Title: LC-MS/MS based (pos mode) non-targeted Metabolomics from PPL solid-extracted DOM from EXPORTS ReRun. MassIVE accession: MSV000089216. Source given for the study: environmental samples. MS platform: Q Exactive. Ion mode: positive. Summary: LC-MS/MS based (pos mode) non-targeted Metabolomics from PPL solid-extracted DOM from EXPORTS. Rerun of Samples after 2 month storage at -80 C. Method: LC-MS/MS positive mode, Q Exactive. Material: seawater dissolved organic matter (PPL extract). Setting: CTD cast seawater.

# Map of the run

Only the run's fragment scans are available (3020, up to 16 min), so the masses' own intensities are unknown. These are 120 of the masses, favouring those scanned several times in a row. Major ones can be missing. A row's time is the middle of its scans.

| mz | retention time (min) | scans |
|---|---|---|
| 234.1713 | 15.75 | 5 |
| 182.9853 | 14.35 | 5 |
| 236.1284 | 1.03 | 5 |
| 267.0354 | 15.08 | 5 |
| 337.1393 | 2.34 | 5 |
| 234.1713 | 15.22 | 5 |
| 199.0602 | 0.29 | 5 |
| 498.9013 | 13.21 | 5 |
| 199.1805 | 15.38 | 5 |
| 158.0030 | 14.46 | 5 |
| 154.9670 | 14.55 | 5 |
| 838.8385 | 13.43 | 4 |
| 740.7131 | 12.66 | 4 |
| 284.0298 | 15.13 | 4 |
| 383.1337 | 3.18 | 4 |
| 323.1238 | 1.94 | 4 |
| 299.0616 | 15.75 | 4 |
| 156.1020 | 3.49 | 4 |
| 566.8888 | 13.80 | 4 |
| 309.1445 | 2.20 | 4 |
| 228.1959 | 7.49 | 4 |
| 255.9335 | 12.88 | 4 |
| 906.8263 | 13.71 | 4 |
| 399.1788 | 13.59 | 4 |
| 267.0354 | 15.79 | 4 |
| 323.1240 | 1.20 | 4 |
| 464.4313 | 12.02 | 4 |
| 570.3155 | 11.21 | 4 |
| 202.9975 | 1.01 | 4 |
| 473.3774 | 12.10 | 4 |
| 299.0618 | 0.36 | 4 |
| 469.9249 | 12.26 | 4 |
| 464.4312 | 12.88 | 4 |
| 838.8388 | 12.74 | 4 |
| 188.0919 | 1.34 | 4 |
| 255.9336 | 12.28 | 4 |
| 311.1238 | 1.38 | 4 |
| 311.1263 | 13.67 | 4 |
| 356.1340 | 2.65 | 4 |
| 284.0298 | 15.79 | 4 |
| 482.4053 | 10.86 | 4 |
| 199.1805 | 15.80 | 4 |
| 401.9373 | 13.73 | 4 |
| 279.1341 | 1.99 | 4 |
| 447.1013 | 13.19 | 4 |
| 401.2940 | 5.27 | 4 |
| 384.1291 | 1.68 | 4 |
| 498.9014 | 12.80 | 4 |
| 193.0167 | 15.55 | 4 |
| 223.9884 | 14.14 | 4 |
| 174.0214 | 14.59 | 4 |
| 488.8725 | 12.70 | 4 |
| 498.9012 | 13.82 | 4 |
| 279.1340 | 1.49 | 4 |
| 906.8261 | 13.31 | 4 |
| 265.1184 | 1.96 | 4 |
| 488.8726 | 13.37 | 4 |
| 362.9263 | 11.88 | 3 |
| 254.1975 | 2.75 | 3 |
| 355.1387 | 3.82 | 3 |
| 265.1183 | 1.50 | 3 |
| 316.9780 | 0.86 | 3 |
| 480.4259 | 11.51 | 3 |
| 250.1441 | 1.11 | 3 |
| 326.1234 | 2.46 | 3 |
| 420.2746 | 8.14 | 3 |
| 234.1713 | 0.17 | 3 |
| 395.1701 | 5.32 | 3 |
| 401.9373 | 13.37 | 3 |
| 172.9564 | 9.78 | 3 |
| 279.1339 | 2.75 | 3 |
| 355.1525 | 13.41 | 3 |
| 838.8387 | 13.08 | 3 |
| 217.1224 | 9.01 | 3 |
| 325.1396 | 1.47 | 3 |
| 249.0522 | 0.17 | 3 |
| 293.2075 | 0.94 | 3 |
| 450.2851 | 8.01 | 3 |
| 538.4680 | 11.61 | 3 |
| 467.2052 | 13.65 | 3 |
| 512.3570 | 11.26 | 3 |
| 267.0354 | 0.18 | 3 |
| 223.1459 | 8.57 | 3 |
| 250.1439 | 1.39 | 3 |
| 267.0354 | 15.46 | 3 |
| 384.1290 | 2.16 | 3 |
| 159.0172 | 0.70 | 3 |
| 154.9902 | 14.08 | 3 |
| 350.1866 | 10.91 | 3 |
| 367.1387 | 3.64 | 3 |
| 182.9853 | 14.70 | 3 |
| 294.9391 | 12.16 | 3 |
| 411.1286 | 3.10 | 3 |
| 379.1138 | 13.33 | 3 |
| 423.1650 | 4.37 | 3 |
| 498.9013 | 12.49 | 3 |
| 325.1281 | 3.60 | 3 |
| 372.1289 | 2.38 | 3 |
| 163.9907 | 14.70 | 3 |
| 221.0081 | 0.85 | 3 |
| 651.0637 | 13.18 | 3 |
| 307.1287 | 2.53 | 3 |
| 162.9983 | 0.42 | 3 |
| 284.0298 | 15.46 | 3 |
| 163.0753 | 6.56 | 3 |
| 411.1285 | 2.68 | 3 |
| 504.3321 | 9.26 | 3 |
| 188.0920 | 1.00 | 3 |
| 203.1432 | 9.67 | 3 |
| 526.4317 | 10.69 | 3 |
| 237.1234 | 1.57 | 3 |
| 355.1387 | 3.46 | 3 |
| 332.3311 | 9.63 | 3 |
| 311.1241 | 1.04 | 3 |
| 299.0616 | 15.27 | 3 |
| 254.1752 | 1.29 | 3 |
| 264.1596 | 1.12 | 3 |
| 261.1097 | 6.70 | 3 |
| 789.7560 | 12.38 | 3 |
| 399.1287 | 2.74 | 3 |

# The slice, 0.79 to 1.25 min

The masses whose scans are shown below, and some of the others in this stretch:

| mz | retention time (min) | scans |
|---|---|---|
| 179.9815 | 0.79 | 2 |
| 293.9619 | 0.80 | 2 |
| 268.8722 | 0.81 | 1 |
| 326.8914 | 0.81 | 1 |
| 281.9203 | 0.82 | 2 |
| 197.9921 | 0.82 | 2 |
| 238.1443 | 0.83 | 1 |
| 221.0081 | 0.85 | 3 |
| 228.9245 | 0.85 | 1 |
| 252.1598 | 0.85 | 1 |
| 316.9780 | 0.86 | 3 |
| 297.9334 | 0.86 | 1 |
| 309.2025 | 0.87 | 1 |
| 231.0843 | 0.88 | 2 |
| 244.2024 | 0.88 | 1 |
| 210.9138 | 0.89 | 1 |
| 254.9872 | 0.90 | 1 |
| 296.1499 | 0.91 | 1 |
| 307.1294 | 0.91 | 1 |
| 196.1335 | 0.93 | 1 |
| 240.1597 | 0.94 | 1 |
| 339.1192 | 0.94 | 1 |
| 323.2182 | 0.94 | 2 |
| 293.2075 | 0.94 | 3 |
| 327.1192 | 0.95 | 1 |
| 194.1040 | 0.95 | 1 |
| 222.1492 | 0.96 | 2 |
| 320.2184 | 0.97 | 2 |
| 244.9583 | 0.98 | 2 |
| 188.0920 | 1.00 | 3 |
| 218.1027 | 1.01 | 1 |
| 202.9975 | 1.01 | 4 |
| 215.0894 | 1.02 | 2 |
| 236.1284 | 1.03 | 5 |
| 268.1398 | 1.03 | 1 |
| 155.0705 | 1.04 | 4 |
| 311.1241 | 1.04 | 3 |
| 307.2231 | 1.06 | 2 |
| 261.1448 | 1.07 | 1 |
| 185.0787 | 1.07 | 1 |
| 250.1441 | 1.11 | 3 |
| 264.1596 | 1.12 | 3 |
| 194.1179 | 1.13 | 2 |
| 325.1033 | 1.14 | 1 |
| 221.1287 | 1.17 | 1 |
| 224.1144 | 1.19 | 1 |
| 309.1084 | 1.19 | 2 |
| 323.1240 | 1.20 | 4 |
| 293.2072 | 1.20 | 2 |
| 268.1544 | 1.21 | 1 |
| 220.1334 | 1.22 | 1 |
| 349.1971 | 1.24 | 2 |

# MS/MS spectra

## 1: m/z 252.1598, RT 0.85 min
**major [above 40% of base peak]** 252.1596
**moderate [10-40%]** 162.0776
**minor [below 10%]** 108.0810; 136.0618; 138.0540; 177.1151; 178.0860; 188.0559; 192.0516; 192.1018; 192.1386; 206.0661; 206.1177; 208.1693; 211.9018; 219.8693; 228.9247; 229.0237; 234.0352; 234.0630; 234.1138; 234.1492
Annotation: Composition C14H22NO3+; not identified further. A better scan would help confirm this.

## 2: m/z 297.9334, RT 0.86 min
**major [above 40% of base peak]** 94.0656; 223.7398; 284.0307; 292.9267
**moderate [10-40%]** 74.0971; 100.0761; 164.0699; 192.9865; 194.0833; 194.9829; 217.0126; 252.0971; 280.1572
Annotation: Likely inorganic or metal-containing ion. A better scan would help confirm this.

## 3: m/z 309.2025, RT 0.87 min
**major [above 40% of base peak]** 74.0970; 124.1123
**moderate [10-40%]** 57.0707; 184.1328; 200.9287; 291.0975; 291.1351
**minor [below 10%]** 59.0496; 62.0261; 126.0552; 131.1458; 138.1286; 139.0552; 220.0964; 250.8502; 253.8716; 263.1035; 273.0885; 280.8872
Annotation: By mass alone: 74.0970 C4H12N+, 59.0496 C3H7O+. No confident formula. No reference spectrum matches.

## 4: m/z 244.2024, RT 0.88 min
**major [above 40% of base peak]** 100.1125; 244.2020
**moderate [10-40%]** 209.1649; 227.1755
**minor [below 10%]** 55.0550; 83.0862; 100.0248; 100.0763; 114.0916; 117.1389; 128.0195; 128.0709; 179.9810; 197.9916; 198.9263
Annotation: C12H26N3O2+; most likely C12H25N3O2 as [M+H]+. No structure assigned.
Peak formulas, by exact mass:
83.0862 C6H11+
100.0763 C5H10NO+
100.1125 C6H14N+
114.0916 C6H12NO+
128.0709 C6H10NO2+
209.1649 C12H21N2O+ loss of H2O + NH3
227.1755 C12H23N2O2+ loss of NH3
244.2020 C12H26N3O2+ precursor
Structure candidates for C12H25N3O2 [M+H]+, most likely first:
N'-(6-aminohexyl)hexanediamide, NCCCCCCNC(=O)CCCCC(N)=O (27%)
other (73%)

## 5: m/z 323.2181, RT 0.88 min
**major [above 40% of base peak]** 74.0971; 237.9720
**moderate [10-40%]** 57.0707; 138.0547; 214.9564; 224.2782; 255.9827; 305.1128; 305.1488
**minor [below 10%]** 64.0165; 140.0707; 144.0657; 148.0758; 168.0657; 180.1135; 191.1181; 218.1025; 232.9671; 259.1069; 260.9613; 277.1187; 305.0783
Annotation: By mass alone: 74.0971 C4H12N+. No confident formula. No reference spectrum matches.

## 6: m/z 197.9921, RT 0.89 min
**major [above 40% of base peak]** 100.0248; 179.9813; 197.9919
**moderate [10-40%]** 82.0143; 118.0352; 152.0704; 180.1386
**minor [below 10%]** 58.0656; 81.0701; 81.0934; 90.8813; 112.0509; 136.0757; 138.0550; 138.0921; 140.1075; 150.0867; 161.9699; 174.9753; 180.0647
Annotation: Neutral losses: H2O to 179.9813, SO3 to 118.0352. No confident formula. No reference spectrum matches.

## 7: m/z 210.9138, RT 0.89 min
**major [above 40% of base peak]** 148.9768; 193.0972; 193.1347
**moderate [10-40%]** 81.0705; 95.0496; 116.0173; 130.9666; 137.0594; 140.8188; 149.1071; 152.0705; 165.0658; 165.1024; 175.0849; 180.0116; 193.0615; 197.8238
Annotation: No confident formula. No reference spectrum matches.

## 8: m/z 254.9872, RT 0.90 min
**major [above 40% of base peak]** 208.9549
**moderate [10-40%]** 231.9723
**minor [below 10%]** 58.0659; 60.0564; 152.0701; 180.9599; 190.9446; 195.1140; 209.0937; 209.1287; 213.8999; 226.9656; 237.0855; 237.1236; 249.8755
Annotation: Likely inorganic or metal-containing ion.

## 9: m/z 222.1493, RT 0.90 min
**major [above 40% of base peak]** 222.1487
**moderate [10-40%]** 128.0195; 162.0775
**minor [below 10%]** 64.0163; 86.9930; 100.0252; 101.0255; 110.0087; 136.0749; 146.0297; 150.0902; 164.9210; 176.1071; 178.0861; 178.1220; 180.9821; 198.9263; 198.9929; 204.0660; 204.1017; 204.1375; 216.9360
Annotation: Neutral losses: C2H6O to 176.1071. No confident formula. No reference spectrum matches.

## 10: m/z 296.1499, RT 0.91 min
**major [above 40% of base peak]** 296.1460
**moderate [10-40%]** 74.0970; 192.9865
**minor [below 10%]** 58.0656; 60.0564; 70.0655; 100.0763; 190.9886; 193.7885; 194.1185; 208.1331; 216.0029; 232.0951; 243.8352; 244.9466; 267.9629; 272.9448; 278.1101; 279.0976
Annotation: By mass alone: 100.0763 C5H10NO+, 74.0970 C4H12N+, 70.0655 C4H8N+, 58.0656 C3H8N+. No confident formula. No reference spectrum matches.

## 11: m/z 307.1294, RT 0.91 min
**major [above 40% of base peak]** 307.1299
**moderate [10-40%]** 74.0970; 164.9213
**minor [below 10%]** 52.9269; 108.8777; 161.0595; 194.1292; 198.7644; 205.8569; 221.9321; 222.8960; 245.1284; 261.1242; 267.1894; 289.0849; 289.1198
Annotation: Tentative composition C15H19N2O5+. A better scan would help confirm this.

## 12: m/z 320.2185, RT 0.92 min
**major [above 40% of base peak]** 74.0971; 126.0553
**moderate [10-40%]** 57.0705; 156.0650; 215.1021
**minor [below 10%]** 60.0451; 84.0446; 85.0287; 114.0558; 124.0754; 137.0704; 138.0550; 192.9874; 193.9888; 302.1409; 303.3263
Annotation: By mass alone: 126.0553 C6H8NO2+, 84.0446 C4H6NO+, 74.0971 C4H12N+, 57.0705 C4H9+. No confident formula. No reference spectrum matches.

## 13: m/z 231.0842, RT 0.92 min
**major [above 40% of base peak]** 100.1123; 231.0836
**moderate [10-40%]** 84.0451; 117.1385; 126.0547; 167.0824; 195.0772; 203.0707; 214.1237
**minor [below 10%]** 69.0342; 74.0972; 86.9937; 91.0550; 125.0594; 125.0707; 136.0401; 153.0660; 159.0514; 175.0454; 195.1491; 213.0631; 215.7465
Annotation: Tentative composition C8H16NaO6+. This spectrum alone may not be enough to confirm it.

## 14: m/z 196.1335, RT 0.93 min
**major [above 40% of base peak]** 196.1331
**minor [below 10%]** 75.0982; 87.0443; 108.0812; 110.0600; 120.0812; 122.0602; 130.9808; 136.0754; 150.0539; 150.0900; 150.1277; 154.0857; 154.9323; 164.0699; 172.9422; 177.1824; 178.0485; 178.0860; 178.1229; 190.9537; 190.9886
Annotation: Tentative composition C11H18NO2+.

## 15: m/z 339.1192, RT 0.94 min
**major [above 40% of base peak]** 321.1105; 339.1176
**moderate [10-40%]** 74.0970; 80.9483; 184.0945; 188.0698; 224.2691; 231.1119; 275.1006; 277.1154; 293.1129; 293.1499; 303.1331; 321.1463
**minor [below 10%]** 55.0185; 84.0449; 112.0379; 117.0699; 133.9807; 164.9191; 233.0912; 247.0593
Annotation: Neutral losses: H2O to 321.1105. By mass alone: 117.0699 C9H9+, 84.0449 C4H6NO+, 74.0970 C4H12N+. Commonly read as 84.0449 (glutamate or glutamine fragment), though other structures fit. No confident formula. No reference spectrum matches.

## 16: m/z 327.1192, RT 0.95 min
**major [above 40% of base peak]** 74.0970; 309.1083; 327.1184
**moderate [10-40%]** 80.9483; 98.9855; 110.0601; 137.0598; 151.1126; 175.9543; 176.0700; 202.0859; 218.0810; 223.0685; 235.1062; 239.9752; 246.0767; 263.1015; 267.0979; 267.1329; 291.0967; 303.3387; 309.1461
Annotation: Tentative composition C14H19N2O7+. A better scan would help confirm this.
Peak formulas, by exact mass:
74.0970 C4H12N+
110.0601 C6H8NO+
137.0598 C8H9O2+
151.1126 C10H15O+
218.0810 C12H12NO3+
246.0767 C13H12NO4+
267.0979 C12H15N2O5+ loss of C2H4O2
309.1083 C14H17N2O6+ loss of H2O
327.1184 C14H19N2O7+ precursor
Structure candidates for C14H18N2O7 [M+H]+, most likely first:
Humilixanthin, O=C(O)C1=CC(=CC=NC(CCCO)C(=O)O)CC(C(=O)O)N1 (13%)
other (87%)

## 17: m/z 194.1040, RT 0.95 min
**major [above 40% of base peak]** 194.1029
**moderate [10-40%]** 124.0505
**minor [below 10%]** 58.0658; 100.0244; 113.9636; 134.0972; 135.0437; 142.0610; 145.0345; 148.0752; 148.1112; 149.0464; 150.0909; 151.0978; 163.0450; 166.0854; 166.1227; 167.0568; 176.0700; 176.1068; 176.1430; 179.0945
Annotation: Tentative composition C8H12N5O+. This spectrum alone may not be enough to confirm it.

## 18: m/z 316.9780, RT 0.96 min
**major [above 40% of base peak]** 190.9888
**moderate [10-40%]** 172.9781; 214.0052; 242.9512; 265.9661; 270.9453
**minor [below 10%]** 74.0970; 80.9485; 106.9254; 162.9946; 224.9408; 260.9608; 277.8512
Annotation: Likely inorganic or metal-containing ion.

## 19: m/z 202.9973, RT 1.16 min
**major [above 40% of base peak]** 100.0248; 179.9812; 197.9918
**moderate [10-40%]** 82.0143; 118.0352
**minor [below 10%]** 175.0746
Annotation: Likely magnesium adduct ion: MgC4H7N2O4S+.

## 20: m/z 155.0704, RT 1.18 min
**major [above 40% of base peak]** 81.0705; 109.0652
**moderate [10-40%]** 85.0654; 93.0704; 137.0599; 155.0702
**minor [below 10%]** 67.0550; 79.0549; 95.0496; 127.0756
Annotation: C8H11O3+; most likely C8H10O3 as [M+H]+. No structure assigned.
Peak formulas, by exact mass:
79.0549 C6H7+ loss of C2H4O3
81.0705 C6H9+ loss of C2H2O3
85.0654 C5H9O+ loss of C3H2O2
93.0704 C7H9+ loss of CH2O3
95.0496 C6H7O+ loss of C2H4O2
109.0652 C7H9O+ loss of CH2O2
137.0599 C8H9O2+ loss of H2O
155.0702 C8H11O3+ precursor

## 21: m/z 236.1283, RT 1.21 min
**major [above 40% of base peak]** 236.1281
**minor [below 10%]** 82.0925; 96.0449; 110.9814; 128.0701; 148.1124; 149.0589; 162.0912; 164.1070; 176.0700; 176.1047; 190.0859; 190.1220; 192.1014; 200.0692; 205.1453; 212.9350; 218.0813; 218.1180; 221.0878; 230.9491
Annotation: Tentative composition C13H18NO3+.

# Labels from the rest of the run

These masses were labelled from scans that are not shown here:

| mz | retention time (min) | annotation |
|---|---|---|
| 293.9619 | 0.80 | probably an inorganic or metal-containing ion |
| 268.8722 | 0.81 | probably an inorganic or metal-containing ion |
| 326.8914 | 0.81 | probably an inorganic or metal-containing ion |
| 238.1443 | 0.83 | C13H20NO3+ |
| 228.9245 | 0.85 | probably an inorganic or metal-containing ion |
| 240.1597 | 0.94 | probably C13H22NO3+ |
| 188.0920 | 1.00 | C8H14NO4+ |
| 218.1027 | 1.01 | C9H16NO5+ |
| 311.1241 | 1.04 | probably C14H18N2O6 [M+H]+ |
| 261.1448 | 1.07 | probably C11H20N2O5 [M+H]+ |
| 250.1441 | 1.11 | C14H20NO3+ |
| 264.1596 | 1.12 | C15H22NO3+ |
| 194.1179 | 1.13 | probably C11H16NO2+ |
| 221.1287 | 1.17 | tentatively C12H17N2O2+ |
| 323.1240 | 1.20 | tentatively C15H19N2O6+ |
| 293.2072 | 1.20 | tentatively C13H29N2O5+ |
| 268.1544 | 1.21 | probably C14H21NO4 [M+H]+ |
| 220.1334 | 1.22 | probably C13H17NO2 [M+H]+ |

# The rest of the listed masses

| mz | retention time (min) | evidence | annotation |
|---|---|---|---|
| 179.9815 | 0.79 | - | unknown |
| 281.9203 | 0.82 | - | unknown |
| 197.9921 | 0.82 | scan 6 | unknown |
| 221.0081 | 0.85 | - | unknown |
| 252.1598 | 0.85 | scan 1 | probably C14H22NO3+ |
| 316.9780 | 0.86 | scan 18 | probably an inorganic or metal-containing ion |
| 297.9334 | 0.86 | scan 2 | probably an inorganic or metal-containing ion |
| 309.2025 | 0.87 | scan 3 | unknown |
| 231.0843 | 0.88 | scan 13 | tentatively C8H16NaO6+ |
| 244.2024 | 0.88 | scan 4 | probably C12H25N3O2 [M+H]+ |
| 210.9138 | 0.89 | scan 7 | unknown |
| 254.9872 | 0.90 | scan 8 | probably an inorganic or metal-containing ion |
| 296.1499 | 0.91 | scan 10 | unknown |
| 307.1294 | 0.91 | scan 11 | tentatively C15H19N2O5+ |
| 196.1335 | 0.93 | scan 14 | tentatively C11H18NO2+ |
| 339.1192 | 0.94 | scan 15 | unknown |
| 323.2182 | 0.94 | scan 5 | unknown |
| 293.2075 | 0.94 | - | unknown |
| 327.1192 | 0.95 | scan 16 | tentatively C14H19N2O7+ |
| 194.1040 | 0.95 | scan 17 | tentatively C8H12N5O+ |
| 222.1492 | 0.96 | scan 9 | unknown |
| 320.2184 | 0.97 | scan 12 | unknown |
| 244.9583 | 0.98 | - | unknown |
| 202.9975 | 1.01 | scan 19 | probably a magnesium adduct ion |
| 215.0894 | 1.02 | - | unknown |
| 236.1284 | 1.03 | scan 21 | tentatively C13H18NO3+ |
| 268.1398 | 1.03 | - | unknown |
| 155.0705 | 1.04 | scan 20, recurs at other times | probably C8H10O3 [M+H]+ (perhaps background, or a peak's tail) |
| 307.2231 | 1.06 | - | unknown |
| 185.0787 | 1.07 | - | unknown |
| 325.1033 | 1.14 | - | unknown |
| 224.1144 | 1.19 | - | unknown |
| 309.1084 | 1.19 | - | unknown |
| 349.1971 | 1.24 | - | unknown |